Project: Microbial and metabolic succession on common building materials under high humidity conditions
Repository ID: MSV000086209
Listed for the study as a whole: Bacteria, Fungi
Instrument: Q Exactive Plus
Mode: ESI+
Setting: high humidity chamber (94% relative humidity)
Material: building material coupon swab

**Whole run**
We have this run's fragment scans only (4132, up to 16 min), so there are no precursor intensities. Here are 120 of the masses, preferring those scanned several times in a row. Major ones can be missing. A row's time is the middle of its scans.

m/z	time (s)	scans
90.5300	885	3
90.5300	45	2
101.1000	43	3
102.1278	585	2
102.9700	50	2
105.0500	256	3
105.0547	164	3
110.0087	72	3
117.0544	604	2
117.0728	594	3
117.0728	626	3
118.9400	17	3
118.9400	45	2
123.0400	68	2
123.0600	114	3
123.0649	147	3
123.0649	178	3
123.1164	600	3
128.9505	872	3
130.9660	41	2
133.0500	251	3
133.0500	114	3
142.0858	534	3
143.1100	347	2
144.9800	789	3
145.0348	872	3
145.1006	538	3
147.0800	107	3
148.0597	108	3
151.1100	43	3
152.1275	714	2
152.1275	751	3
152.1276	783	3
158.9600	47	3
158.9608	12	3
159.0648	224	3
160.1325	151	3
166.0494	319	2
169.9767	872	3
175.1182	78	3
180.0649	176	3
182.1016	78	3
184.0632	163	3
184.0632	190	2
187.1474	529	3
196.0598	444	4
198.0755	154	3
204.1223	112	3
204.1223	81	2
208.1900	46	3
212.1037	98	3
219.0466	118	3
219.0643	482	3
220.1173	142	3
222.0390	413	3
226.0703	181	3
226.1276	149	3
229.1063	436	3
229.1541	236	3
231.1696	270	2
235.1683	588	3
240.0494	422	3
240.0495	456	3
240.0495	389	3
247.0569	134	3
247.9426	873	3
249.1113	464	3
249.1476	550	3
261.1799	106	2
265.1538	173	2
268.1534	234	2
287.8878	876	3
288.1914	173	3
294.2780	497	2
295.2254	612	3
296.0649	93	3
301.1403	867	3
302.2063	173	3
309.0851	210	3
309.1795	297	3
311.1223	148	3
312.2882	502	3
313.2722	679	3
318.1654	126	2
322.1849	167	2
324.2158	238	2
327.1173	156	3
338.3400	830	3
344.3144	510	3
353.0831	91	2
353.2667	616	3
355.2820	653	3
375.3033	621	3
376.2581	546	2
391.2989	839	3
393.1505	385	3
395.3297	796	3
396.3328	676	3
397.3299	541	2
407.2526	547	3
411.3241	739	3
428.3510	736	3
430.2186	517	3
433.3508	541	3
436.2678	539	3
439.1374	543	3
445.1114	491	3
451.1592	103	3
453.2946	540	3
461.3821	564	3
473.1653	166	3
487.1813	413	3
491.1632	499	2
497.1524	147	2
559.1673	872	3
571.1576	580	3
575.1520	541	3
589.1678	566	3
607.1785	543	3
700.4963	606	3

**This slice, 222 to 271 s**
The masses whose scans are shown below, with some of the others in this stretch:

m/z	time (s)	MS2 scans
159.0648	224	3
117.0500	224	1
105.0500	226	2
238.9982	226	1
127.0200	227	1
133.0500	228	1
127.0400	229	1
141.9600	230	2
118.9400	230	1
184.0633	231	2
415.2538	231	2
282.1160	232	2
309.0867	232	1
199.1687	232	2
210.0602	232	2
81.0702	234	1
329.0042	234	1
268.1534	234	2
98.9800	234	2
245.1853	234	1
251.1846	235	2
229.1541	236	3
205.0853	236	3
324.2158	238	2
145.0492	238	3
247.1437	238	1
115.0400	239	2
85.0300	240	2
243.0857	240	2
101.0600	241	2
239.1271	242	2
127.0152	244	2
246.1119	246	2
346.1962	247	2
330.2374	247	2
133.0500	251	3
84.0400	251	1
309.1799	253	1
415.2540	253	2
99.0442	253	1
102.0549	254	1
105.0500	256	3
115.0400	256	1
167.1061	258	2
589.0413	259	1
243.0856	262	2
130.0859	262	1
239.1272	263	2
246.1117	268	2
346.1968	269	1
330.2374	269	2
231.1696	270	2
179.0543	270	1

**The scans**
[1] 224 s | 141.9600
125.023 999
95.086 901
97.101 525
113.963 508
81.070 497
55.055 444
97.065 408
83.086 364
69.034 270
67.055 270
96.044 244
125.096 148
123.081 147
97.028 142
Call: Not annotated.

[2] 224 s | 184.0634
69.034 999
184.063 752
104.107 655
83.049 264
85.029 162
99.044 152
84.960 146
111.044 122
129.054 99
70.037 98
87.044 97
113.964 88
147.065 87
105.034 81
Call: Ion formula probably C5H14NO4S+. The call may need more than this one scan.
Annotated peaks: 69.034 C4H5O+ | 83.049 C5H7O+ | 85.029 C4H5O2+ | 87.044 C4H7O2+ | 99.044 C5H7O2+ | 104.107 C5H14NO+ (SO3 lost) | 184.063 C5H14NO4S+ precursor
Possible structures for C5H13NO4S [M+H]+ (probability): choline sulfate, C[N+](C)(C)CCOS(=O)(=O)[O-], p=0.43 | something else, p=0.57

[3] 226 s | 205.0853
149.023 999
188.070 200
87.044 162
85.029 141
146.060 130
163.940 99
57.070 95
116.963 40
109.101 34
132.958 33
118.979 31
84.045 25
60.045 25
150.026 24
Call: The ion is C12H13O3+. This scan alone may not settle the call.
Annotated peaks: 57.070 C4H9+ | 85.029 C4H5O2+ | 87.044 C4H7O2+ | 149.023 C8H5O3+ (C4H8 lost)
Possible structures for C12H14O4 [M+H-H2O]+ (probability): Diethyl phthalate, CCOC(=O)c1ccccc1C(=O)OCC, p=0.09 | Monobutyl phthalate, CCCCOC(=O)c1ccccc1C(=O)O, p=0.09 | something else, p=0.82

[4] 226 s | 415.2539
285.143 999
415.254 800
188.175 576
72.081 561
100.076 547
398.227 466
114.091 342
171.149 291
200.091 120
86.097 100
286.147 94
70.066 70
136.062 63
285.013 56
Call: Likely formula C19H34N4O6 ([M+H]+, ion C19H35N4O6+). Class: Carboxylic acids and derivatives.
Annotated peaks: 70.066 C4H8N+ | 72.081 C4H10N+ | 86.097 C5H12N+ | 100.076 C5H10NO+ | 114.091 C6H12NO+ | 171.149 C9H19N2O+ | 188.175 C9H22N3O+ | 200.091 C9H14NO4+ | 285.143 C13H21N2O5+ | 398.227 C19H32N3O6+ (NH3 lost) | 415.254 C19H35N4O6+ precursor

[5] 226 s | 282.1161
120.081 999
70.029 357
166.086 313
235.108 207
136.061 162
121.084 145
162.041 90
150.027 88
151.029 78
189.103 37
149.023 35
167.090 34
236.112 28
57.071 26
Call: Tentative formulas, best first: C10H20NO8+, score 0.43. By mass alone: 120.081 C8H10N+, 70.029 C3H4NO+.

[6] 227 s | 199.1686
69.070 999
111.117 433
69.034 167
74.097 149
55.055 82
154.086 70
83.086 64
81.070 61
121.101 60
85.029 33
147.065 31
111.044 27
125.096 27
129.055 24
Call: Likely formula C12H22O2 ([M+H]+, ion C12H23O2+).
Annotated peaks: 55.055 C4H7+ | 69.034 C4H5O+ | 69.070 C5H9+ | 81.070 C6H9+ | 83.086 C6H11+ | 111.117 C8H15+ (C4H8O2 lost) | 121.101 C9H13+

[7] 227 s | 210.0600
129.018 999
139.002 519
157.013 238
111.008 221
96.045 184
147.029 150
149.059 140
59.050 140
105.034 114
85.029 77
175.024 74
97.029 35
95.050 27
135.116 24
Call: Likely Citric acid, O=C(O)CC(O)(CC(=O)O)C(=O)O (C6H8O7, [M+NH4]+). Class: Carboxylic acids and derivatives.
Annotated peaks: 59.050 C3H7O+ | 85.029 C4H5O2+ | 111.008 C5H3O3+ | 129.018 C5H5O4+ | 147.029 C5H7O5+ (CH5NO2 lost) | 157.013 C6H5O5+ (2 H2O + NH3 lost) | 175.024 C6H7O6+ (H2O + NH3 lost)
Possible structures for C6H8O7 [M+NH4]+ (probability): Citric acid, O=C(O)CC(O)(CC(=O)O)C(=O)O, p=0.83 | something else, p=0.17

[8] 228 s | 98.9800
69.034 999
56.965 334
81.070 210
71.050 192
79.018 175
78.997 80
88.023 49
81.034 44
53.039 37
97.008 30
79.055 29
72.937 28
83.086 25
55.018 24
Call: Not annotated.

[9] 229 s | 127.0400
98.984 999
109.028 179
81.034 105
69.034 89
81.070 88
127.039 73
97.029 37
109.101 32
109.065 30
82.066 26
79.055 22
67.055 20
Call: The ion is C6H7O3+. Some main peaks are unassigned, so the spectrum may be mixed.

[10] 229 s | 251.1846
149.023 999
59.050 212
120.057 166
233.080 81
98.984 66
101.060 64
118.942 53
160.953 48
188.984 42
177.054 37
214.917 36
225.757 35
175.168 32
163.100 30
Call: By mass alone: 59.050 C3H7O+.

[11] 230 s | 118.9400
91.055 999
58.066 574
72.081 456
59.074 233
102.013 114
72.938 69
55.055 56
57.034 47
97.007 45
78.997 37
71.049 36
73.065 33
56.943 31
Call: No annotation.

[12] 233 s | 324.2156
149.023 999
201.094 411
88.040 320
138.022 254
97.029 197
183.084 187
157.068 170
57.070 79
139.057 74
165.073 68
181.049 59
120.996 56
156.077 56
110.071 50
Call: Tentatively 3-(3,4-dihydroxyphenyl)-2-(nonylamino)propanoic acid, CCCCCCCCCNC(Cc1ccc(O)c(O)c1)C(=O)O or a related isomer (C18H29NO4, [M+H]+).
Annotated peaks: 57.070 C4H9+ | 88.040 C3H6NO2+ | 97.029 C5H5O2+ | 149.023 C8H5O3+ | 181.049 C9H9O4+
Possible structures (probability): 3-(3,4-dihydroxyphenyl)-2-(nonylamino)propanoic acid, CCCCCCCCCNC(Cc1ccc(O)c(O)c1)C(=O)O as [M+H]+, p=0.18 | CCCCCCCC(C)NC(Cc1ccc(O)c(O)c1)C(=O)O as [M+H]+, p=0.10 | Dipentyl phthalate, CCCCCOC(=O)c1ccccc1C(=O)OCCCCC as [M+NH4]+, p=0.06 | something else, p=0.66

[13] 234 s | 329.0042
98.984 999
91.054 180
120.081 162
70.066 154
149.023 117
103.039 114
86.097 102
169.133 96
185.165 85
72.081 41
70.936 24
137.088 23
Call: By mass alone: 120.081 C8H10N+, 103.039 C4H7O3+, 91.054 C7H7+, 86.097 C5H12N+, 70.066 C4H8N+.

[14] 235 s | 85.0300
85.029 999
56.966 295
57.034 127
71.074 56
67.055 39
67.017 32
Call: By mass alone: 57.034 C3H5O+.

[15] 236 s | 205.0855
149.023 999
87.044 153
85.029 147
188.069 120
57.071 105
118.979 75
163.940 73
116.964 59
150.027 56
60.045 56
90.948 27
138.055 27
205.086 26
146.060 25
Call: The ion is C12H13O3+. This scan alone may not settle the call.
Annotated peaks: 57.071 C4H9+ | 85.029 C4H5O2+ | 87.044 C4H7O2+ | 149.023 C8H5O3+ (C4H8 lost) | 205.086 C12H13O3+ precursor
Possible structures for C12H14O4 [M+H-H2O]+ (probability): Diethyl phthalate, CCOC(=O)c1ccccc1C(=O)OCC, p=0.14 | Monobutyl phthalate, CCCCOC(=O)c1ccccc1C(=O)O, p=0.08 | something else, p=0.78

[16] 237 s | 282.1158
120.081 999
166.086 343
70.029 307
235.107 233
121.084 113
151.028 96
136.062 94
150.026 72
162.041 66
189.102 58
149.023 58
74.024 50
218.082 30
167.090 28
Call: Tentative formulas, best first: C14H20NO3S+, score 0.15. By mass alone: 120.081 C8H10N+, 70.029 C3H4NO+.

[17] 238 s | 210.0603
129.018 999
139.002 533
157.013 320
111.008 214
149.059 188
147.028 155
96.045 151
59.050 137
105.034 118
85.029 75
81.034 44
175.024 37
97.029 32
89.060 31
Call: Likely Citric acid, O=C(O)CC(O)(CC(=O)O)C(=O)O (C6H8O7, [M+NH4]+). Class: Carboxylic acids and derivatives.
Annotated peaks: 59.050 C3H7O+ | 81.034 C5H5O+ | 85.029 C4H5O2+ | 111.008 C5H3O3+ | 129.018 C5H5O4+ | 147.028 C5H7O5+ (CH5NO2 lost) | 157.013 C6H5O5+ (2 H2O + NH3 lost)
Possible structures for C6H8O7 [M+NH4]+ (probability): Citric acid, O=C(O)CC(O)(CC(=O)O)C(=O)O, p=0.82 | something else, p=0.18

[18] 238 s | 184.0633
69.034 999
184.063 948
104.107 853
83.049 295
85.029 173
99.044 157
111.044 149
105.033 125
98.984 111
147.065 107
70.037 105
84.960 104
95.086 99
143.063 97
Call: Ion formula probably C5H14NO4S+. The call may need more than this one scan.
Annotated peaks: 69.034 C4H5O+ | 83.049 C5H7O+ | 85.029 C4H5O2+ | 99.044 C5H7O2+ | 104.107 C5H14NO+ (SO3 lost) | 184.063 C5H14NO4S+ precursor
Possible structures for C5H13NO4S [M+H]+ (probability): choline sulfate, C[N+](C)(C)CCOS(=O)(=O)[O-], p=0.43 | something else, p=0.57

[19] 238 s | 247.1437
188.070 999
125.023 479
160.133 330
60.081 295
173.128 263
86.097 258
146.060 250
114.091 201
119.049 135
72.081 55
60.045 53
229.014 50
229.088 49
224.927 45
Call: Ion formula probably C14H19N2O2+.
Annotated peaks: 60.045 C2H6NO+ | 60.081 C3H10N+ | 72.081 C4H10N+ | 86.097 C5H12N+ | 114.091 C6H12NO+ | 119.049 C8H7O+ | 146.060 C9H8NO+ | 188.070 C11H10NO2+ (C3H9N lost)

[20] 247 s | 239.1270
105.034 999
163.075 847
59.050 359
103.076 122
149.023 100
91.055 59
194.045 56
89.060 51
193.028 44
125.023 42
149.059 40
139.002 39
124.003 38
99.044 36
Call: Likely formula C13H18O4 ([M+H]+, ion C13H19O4+).
Annotated peaks: 59.050 C3H7O+ | 89.060 C4H9O2+ | 91.055 C7H7+ | 103.076 C5H11O2+ | 105.034 C7H5O+ | 125.023 C6H5O3+ | 149.059 C9H9O2+ (C4H10O2 lost) | 163.075 C10H11O2+ (C3H8O2 lost)
Possible structures for C13H18O4 [M+H]+ (probability): 2-[2-(2-methoxyethoxy)ethoxy]-1-phenylethanone, COCCOCCOCC(=O)c1ccccc1, p=0.14 | 1-(2-hydroxypropoxy)propan-2-yl benzoate, CC(O)COCC(C)OC(=O)c1ccccc1, p=0.09 | something else, p=0.77

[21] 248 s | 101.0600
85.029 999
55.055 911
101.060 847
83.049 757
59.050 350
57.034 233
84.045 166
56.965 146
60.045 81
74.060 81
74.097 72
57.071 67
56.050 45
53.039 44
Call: Likely formula C5H8O2 ([M+H]+, ion C5H9O2+).
Annotated peaks: 53.039 C4H5+ (CH4O2 lost) | 55.055 C4H7+ (CH2O2 lost) | 57.034 C3H5O+ (C2H4O lost) | 57.071 C4H9+ (CO2 lost) | 59.050 C3H7O+ (C2H2O lost) | 83.049 C5H7O+ (H2O lost) | 85.029 C4H5O2+ (CH4 lost) | 101.060 C5H9O2+ precursor
Possible structures for C5H8O2 [M+H]+ (probability): Acetylacetone, CC(=O)CC(C)=O, p=0.35 | 4-Oxopentanal, CC(=O)CCC=O, p=0.10 | Glutaraldehyde, O=CCCCC=O, p=0.09 | something else, p=0.46

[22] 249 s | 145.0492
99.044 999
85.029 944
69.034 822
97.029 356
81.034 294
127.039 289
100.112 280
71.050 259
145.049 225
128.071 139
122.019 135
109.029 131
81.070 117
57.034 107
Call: The ion is C6H9O4+.
Annotated peaks: 57.034 C3H5O+ (C3H4O3 lost) | 69.034 C4H5O+ (C2H4O3 lost) | 71.050 C4H7O+ (C2H2O3 lost) | 81.034 C5H5O+ (CH2O2 + H2O lost) | 85.029 C4H5O2+ (C2H4O2 lost) | 97.029 C5H5O2+ (CH4O2 lost) | 99.044 C5H7O2+ (CH2O2 lost) | 109.029 C6H5O2+ (2 H2O lost) | 127.039 C6H7O3+ (H2O lost) | 145.049 C6H9O4+ precursor

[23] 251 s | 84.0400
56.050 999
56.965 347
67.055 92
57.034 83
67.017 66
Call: Unassigned.

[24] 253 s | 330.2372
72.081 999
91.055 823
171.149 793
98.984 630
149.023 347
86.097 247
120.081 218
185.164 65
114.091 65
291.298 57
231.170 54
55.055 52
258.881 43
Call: Likely formula C16H31N3O4 ([M+H]+, ion C16H32N3O4+).
Annotated peaks: 55.055 C4H7+ | 72.081 C4H10N+ | 86.097 C5H12N+ | 91.055 C7H7+ | 114.091 C6H12NO+ | 120.081 C8H10N+ | 149.023 C8H5O3+ | 171.149 C9H19N2O+ | 185.164 C10H21N2O+ | 231.170 C11H23N2O3+ (C5H9NO lost)

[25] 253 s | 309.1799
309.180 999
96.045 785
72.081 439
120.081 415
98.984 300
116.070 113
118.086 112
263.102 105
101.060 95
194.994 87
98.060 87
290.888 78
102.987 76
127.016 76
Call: Ion formula probably C16H25N2O4+.
Annotated peaks: 72.081 C4H10N+ | 96.045 C5H6NO+ | 98.060 C5H8NO+ | 101.060 C5H9O2+ | 116.070 C5H10NO2+ | 118.086 C5H12NO2+ | 120.081 C8H10N+ | 309.180 C16H25N2O4+ precursor

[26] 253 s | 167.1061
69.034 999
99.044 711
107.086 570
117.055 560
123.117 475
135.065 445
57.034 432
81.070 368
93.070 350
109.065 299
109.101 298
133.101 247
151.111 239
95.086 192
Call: The ion is C10H15O2+.
Annotated peaks: 57.034 C3H5O+ | 69.034 C4H5O+ (C6H10O lost) | 81.070 C6H9+ (C4H6O2 lost) | 93.070 C7H9+ (C3H6O2 lost) | 95.086 C7H11+ (C3H4O2 lost) | 99.044 C5H7O2+ (C5H8 lost) | 107.086 C8H11+ (C2H4O2 lost) | 109.065 C7H9O+ (C3H6O lost) | 109.101 C8H13+ (C2H2O2 lost) | 123.117 C9H15+ (CO2 lost)

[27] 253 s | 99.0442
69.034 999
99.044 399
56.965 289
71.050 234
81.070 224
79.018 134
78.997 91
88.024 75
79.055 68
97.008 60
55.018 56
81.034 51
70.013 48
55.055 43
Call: Ion formula probably C5H7O2+.
Annotated peaks: 55.018 C3H3O+ (C2H4O lost) | 55.055 C4H7+ (CO2 lost) | 69.034 C4H5O+ (CH2O lost) | 71.050 C4H7O+ (CO lost) | 81.034 C5H5O+ (H2O lost) | 99.044 C5H7O2+ precursor

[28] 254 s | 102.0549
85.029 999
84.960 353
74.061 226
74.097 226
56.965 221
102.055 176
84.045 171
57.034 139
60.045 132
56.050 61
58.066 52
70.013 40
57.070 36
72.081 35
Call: Likely formula C4H7NO2 ([M+H]+, ion C4H8NO2+).
Annotated peaks: 56.050 C3H6N+ (CH2O2 lost) | 57.034 C3H5O+ (CH3NO lost) | 58.066 C3H8N+ (CO2 lost) | 60.045 C2H6NO+ (C2H2O lost) | 74.061 C3H8NO+ (CO lost) | 84.045 C4H6NO+ (H2O lost) | 85.029 C4H5O2+ (NH3 lost) | 102.055 C4H8NO2+ precursor

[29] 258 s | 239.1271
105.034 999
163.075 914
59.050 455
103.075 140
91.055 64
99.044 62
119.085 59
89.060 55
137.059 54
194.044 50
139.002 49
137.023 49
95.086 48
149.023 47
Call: Likely formula C13H18O4 ([M+H]+, ion C13H19O4+).
Annotated peaks: 59.050 C3H7O+ | 89.060 C4H9O2+ | 91.055 C7H7+ | 95.086 C7H11+ | 99.044 C5H7O2+ | 103.075 C5H11O2+ | 105.034 C7H5O+ | 119.085 C9H11+ | 137.023 C7H5O3+ | 137.059 C8H9O2+ | 163.075 C10H11O2+ (C3H8O2 lost)
Possible structures for C13H18O4 [M+H]+ (probability): 2-[2-(2-methoxyethoxy)ethoxy]-1-phenylethanone, COCCOCCOCC(=O)c1ccccc1, p=0.14 | 1-(2-hydroxypropoxy)propan-2-yl benzoate, CC(O)COCC(C)OC(=O)c1ccccc1, p=0.09 | something else, p=0.77

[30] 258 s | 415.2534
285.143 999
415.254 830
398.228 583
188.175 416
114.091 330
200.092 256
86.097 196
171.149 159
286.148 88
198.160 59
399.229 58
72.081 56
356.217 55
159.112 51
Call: Likely formula C19H34N4O6 ([M+H]+, ion C19H35N4O6+). Class: Carboxylic acids and derivatives.
Annotated peaks: 72.081 C4H10N+ | 86.097 C5H12N+ | 114.091 C6H12NO+ | 159.112 C7H15N2O2+ | 171.149 C9H19N2O+ | 188.175 C9H22N3O+ | 198.160 C10H20N3O+ | 200.092 C9H14NO4+ | 285.143 C13H21N2O5+ | 356.217 C17H30N3O5+ (C2H5NO lost) | 398.228 C19H32N3O6+ (NH3 lost) | 415.254 C19H35N4O6+ precursor

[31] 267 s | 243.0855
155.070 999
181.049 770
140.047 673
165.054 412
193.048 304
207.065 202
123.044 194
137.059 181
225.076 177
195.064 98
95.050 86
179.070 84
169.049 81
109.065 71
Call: Likely formula C11H14O6 ([M+H]+, ion C11H15O6+). Class: Organooxygen compounds.
Annotated peaks: 95.050 C6H7O+ | 109.065 C7H9O+ | 123.044 C7H7O2+ | 137.059 C8H9O2+ | 140.047 C7H8O3+• | 155.070 C8H11O3+ (C3H4O3 lost) | 165.054 C9H9O3+ (C2H6O3 lost) | 169.049 C8H9O4+ (C3H6O2 lost) | 179.070 C10H11O3+ (CH2O2 + H2O lost) | 181.049 C9H9O4+ (C2H6O2 lost) | 195.064 C10H11O4+ (CH4O2 lost) | 207.065 C11H11O4+ (2 H2O lost) | 225.076 C11H13O5+ (H2O lost)
Possible structures for C11H14O6 [M+H]+ (probability): 2,3-dihydroxy-1-(4-hydroxy-3,5-dimethoxyphenyl)propan-1-one, COc1cc(C(=O)C(O)CO)cc(OC)c1O, p=0.48 | methyl 2-hydroxy-2-(4-hydroxy-3,5-dimethoxyphenyl)acetate, COC(=O)C(O)c1cc(OC)c(O)c(OC)c1, p=0.04 | something else, p=0.48

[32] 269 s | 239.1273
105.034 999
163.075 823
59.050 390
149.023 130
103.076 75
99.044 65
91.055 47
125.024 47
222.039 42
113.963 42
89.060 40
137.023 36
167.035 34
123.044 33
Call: Likely formula C13H18O4 ([M+H]+, ion C13H19O4+).
Annotated peaks: 59.050 C3H7O+ | 91.055 C7H7+ | 99.044 C5H7O2+ | 103.076 C5H11O2+ | 105.034 C7H5O+ | 125.024 C6H5O3+ | 163.075 C10H11O2+ (C3H8O2 lost)
Possible structures for C13H18O4 [M+H]+ (probability): 2-[2-(2-methoxyethoxy)ethoxy]-1-phenylethanone, COCCOCCOCC(=O)c1ccccc1, p=0.14 | 1-(2-hydroxypropoxy)propan-2-yl benzoate, CC(O)COCC(C)OC(=O)c1ccccc1, p=0.09 | something else, p=0.77

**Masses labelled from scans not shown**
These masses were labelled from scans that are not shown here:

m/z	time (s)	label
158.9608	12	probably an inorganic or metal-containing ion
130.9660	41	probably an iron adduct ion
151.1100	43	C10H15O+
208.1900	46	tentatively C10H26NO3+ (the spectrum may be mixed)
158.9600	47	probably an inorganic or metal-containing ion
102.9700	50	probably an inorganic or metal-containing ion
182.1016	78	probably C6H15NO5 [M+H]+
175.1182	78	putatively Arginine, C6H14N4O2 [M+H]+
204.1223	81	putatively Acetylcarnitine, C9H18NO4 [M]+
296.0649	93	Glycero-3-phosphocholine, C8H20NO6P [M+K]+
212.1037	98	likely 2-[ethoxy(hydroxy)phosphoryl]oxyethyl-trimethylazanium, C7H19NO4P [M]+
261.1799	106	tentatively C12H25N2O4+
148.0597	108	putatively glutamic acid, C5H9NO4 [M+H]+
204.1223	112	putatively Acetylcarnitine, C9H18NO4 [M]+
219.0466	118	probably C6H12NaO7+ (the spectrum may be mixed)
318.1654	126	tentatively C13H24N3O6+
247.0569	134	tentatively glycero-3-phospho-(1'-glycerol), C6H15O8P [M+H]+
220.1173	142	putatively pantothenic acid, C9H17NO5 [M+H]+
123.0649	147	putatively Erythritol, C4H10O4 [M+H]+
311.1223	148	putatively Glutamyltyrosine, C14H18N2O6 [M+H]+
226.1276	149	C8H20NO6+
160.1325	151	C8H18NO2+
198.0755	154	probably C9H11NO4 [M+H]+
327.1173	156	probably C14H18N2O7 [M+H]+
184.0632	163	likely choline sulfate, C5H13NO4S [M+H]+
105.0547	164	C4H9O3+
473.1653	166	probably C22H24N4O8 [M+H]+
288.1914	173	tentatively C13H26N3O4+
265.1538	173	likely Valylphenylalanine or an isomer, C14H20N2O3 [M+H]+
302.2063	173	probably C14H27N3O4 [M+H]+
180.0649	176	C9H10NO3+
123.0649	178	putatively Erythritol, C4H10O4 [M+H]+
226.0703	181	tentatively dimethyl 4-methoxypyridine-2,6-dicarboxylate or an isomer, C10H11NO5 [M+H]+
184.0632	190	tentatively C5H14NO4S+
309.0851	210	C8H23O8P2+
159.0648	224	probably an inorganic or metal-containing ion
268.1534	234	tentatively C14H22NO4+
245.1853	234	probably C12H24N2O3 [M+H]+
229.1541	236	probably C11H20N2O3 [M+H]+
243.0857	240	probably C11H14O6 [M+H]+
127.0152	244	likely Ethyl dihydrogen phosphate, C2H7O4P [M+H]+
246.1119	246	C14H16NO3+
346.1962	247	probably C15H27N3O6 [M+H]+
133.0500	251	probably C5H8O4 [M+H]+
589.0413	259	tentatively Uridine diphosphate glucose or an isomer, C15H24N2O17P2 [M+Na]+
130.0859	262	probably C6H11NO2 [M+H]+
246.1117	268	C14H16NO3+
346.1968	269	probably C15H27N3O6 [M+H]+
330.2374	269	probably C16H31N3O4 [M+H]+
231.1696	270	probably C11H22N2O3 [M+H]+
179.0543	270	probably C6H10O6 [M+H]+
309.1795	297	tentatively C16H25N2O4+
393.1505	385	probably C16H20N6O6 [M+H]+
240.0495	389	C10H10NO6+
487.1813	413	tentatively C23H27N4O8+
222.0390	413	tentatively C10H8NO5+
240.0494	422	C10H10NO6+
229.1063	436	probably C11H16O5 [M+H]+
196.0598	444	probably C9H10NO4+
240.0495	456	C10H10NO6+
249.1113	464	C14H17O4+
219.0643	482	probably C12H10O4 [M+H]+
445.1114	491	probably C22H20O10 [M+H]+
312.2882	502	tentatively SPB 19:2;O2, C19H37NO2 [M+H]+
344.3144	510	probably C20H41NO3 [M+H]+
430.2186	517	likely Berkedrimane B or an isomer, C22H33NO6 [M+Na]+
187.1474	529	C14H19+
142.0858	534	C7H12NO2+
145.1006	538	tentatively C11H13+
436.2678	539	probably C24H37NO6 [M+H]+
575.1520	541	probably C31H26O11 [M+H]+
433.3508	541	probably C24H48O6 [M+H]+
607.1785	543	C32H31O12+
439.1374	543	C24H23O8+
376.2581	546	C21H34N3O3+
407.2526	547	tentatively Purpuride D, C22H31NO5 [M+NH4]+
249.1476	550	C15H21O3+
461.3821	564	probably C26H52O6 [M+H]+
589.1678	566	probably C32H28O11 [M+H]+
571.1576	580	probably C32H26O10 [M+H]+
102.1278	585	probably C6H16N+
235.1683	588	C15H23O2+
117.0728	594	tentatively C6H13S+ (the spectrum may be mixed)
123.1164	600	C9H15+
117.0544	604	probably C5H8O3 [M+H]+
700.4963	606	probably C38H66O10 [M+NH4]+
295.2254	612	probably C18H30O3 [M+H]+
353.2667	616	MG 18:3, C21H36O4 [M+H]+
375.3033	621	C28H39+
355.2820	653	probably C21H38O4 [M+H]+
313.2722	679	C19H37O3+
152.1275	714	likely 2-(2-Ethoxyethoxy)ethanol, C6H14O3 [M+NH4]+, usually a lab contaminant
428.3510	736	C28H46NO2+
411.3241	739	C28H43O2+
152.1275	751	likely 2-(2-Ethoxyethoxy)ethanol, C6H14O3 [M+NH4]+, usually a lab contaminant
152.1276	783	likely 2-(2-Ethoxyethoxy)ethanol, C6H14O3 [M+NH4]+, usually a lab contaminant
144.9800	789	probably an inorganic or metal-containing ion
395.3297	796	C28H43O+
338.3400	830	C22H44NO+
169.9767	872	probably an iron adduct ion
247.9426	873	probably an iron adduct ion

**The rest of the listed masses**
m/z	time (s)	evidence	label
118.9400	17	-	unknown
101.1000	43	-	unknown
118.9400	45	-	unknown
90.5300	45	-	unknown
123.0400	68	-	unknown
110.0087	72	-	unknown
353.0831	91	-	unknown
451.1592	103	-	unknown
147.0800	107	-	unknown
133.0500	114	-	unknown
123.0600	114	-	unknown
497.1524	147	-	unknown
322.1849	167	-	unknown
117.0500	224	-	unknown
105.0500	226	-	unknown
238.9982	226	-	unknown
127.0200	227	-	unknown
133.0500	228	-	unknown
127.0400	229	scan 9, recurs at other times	probably C6H7O3+ (the spectrum may be mixed) (perhaps background, or a peak's tail)
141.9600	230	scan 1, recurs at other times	unknown (perhaps background, or a peak's tail)
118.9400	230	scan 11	unknown
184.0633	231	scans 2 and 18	tentatively C5H14NO4S+
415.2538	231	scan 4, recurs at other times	probably C19H34N4O6 [M+H]+ (perhaps background, or a peak's tail)
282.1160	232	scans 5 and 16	unknown
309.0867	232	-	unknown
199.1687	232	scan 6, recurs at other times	probably C12H22O2 [M+H]+ (perhaps background, or a peak's tail)
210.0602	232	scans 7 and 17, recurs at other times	likely Citric acid, C6H8O7 [M+NH4]+ (perhaps background, or a peak's tail)
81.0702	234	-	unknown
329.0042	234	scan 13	unknown
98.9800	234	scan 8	unknown
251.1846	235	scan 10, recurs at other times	unknown (perhaps background, or a peak's tail)
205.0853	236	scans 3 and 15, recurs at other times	probably C12H13O3+ (perhaps background, or a peak's tail)
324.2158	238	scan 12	tentatively 3-(3,4-dihydroxyphenyl)-2-(nonylamino)propanoic acid or an isomer, C18H29NO4 [M+H]+
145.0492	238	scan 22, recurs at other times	C6H9O4+ (perhaps background, or a peak's tail)
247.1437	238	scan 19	tentatively C14H19N2O2+
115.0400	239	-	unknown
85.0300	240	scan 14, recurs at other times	unknown (perhaps background, or a peak's tail)
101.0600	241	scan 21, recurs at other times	probably C5H8O2 [M+H]+ (perhaps background, or a peak's tail)
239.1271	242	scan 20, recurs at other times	probably C13H18O4 [M+H]+ (perhaps background, or a peak's tail)
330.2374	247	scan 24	probably C16H31N3O4 [M+H]+
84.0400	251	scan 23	unknown
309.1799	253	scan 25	tentatively C16H25N2O4+
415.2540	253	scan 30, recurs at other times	probably C19H34N4O6 [M+H]+ (perhaps background, or a peak's tail)
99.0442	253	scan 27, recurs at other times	tentatively C5H7O2+ (perhaps background, or a peak's tail)
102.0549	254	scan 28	probably C4H7NO2 [M+H]+
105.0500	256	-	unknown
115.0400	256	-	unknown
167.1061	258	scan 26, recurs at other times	C10H15O2+ (perhaps background, or a peak's tail)
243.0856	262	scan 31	probably C11H14O6 [M+H]+
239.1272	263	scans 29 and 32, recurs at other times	probably C13H18O4 [M+H]+ (perhaps background, or a peak's tail)
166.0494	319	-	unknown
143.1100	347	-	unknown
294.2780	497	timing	probably [M+H-H2O]+ of the molecule that gives 312.2882 (tentatively SPB 19:2;O2)
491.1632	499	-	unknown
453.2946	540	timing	probably [M+NH4]+ of the molecule that gives 436.2678 (C24H37NO6)
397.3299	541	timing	probably [M+H-2H2O]+ of the molecule that gives 433.3508 (C24H48O6)
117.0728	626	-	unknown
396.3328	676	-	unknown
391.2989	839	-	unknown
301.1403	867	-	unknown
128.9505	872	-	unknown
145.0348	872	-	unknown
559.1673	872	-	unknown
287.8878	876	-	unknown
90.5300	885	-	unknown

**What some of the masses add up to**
- At 502 s, 2 masses probably come from one molecule, tentatively SPB 19:2;O2 (C19H37NO2): 312.2882 [M+H]+ and 294.2780 [M+H-H2O]+.
- At 539 s, 2 masses probably come from one molecule, C24H37NO6: 436.2678 [M+H]+ and 453.2946 [M+NH4]+.
- At 541 s, 2 masses probably come from one molecule, C24H48O6: 433.3508 [M+H]+ and 397.3299 [M+H-2H2O]+.